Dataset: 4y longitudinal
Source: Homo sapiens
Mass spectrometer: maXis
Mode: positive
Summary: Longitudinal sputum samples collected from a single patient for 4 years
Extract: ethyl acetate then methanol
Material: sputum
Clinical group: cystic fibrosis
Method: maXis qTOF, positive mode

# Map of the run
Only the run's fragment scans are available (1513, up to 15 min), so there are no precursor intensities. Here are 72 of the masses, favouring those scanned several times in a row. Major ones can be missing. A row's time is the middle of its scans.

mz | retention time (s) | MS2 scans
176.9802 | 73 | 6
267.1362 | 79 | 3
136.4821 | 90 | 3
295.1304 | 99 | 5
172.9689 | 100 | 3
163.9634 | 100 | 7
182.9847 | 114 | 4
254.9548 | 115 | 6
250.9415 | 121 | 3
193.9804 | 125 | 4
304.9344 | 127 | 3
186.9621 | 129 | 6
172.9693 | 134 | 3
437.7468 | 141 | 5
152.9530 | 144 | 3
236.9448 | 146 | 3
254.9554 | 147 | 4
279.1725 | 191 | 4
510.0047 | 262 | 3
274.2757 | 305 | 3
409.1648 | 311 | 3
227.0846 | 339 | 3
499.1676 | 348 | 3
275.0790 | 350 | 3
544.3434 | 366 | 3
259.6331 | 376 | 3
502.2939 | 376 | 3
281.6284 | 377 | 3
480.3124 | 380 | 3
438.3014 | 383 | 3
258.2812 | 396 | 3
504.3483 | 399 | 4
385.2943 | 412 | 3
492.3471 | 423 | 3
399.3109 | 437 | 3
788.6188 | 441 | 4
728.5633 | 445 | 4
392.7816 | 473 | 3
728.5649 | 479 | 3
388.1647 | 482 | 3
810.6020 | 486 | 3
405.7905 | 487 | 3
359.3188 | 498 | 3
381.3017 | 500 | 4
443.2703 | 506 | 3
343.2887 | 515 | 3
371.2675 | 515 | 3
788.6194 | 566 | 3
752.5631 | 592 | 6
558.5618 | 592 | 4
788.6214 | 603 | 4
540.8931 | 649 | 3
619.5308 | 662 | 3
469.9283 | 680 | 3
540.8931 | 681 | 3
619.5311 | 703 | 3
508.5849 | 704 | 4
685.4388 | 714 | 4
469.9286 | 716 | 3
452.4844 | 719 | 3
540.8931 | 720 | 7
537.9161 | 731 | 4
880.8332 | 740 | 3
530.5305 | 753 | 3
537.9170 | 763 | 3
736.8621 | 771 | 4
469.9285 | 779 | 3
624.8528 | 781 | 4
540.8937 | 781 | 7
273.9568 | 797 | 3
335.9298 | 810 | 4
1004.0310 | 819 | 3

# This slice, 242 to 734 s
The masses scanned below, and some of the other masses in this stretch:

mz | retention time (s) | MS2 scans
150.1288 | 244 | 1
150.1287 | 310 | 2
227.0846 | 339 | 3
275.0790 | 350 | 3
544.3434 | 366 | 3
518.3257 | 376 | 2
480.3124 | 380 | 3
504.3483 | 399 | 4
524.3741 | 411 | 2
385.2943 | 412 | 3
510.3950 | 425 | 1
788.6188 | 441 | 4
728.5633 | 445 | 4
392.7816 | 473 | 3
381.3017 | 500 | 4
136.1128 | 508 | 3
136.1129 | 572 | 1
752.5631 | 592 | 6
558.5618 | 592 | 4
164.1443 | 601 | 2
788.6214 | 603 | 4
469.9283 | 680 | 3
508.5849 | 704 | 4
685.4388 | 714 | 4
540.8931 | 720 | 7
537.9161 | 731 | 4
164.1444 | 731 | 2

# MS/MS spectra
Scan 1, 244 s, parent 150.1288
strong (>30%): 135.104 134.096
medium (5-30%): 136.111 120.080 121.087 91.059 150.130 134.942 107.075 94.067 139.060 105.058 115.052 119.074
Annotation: The ion is C10H16N+. Confidence 1.00.

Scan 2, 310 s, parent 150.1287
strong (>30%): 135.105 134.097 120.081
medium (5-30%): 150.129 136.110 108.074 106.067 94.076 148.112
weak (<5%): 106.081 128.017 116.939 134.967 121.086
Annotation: The ion is C10H16N+. Confidence 1.00.

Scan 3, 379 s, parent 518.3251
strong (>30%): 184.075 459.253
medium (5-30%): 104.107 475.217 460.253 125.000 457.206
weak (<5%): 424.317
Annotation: The ion is C24H50NNaO7P+. Confidence 1.00.

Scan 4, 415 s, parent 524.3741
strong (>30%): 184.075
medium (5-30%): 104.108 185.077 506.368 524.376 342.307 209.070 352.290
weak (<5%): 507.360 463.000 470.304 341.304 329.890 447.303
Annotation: The ion is C26H55NO7P+. Confidence 0.97.

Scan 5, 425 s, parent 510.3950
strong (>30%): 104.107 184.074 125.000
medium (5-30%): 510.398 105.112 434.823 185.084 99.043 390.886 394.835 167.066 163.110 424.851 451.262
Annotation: The ion is C26H57NO6P+. Confidence 0.91.

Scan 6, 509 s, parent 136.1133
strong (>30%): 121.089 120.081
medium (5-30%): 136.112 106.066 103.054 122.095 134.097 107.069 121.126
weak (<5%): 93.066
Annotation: The ion is C9H14N+. Confidence 1.00.

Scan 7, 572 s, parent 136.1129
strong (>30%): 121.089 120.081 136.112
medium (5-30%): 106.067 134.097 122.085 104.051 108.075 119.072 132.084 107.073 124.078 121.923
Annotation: The ion is C9H14N+. Confidence 0.92.

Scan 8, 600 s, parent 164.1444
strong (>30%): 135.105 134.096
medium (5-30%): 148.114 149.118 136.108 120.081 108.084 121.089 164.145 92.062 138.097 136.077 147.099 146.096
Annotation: C11H18N+; most likely C11H17N as [M+H]+. No structure assigned. Confidence 0.96. Class: Pyridines and derivatives.

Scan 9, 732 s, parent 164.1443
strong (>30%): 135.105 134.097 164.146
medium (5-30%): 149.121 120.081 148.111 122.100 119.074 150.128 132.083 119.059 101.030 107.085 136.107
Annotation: C11H18N+; most likely C11H17N as [M+H]+. No structure assigned. Confidence 0.96.

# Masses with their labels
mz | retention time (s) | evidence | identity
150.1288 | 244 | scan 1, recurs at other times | C10H16N+ (perhaps background, or a peak's tail)
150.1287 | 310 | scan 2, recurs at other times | C10H16N+ (perhaps background, or a peak's tail)
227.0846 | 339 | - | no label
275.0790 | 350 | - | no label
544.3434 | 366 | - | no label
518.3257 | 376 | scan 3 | C24H50NNaO7P+
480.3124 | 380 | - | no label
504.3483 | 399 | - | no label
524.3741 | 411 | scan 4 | C26H55NO7P+
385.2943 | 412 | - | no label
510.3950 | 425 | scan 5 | C26H57NO6P+
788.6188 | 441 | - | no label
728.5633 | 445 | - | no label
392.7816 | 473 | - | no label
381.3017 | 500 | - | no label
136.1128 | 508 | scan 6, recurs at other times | C9H14N+ (perhaps background, or a peak's tail)
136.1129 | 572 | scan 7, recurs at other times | C9H14N+ (perhaps background, or a peak's tail)
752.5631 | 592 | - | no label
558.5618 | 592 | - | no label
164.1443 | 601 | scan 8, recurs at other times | probably C11H17N [M+H]+ (perhaps background, or a peak's tail)
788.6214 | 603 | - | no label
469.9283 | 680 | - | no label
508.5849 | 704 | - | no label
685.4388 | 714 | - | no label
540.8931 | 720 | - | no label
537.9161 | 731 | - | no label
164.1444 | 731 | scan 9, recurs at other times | probably C11H17N [M+H]+ (perhaps background, or a peak's tail)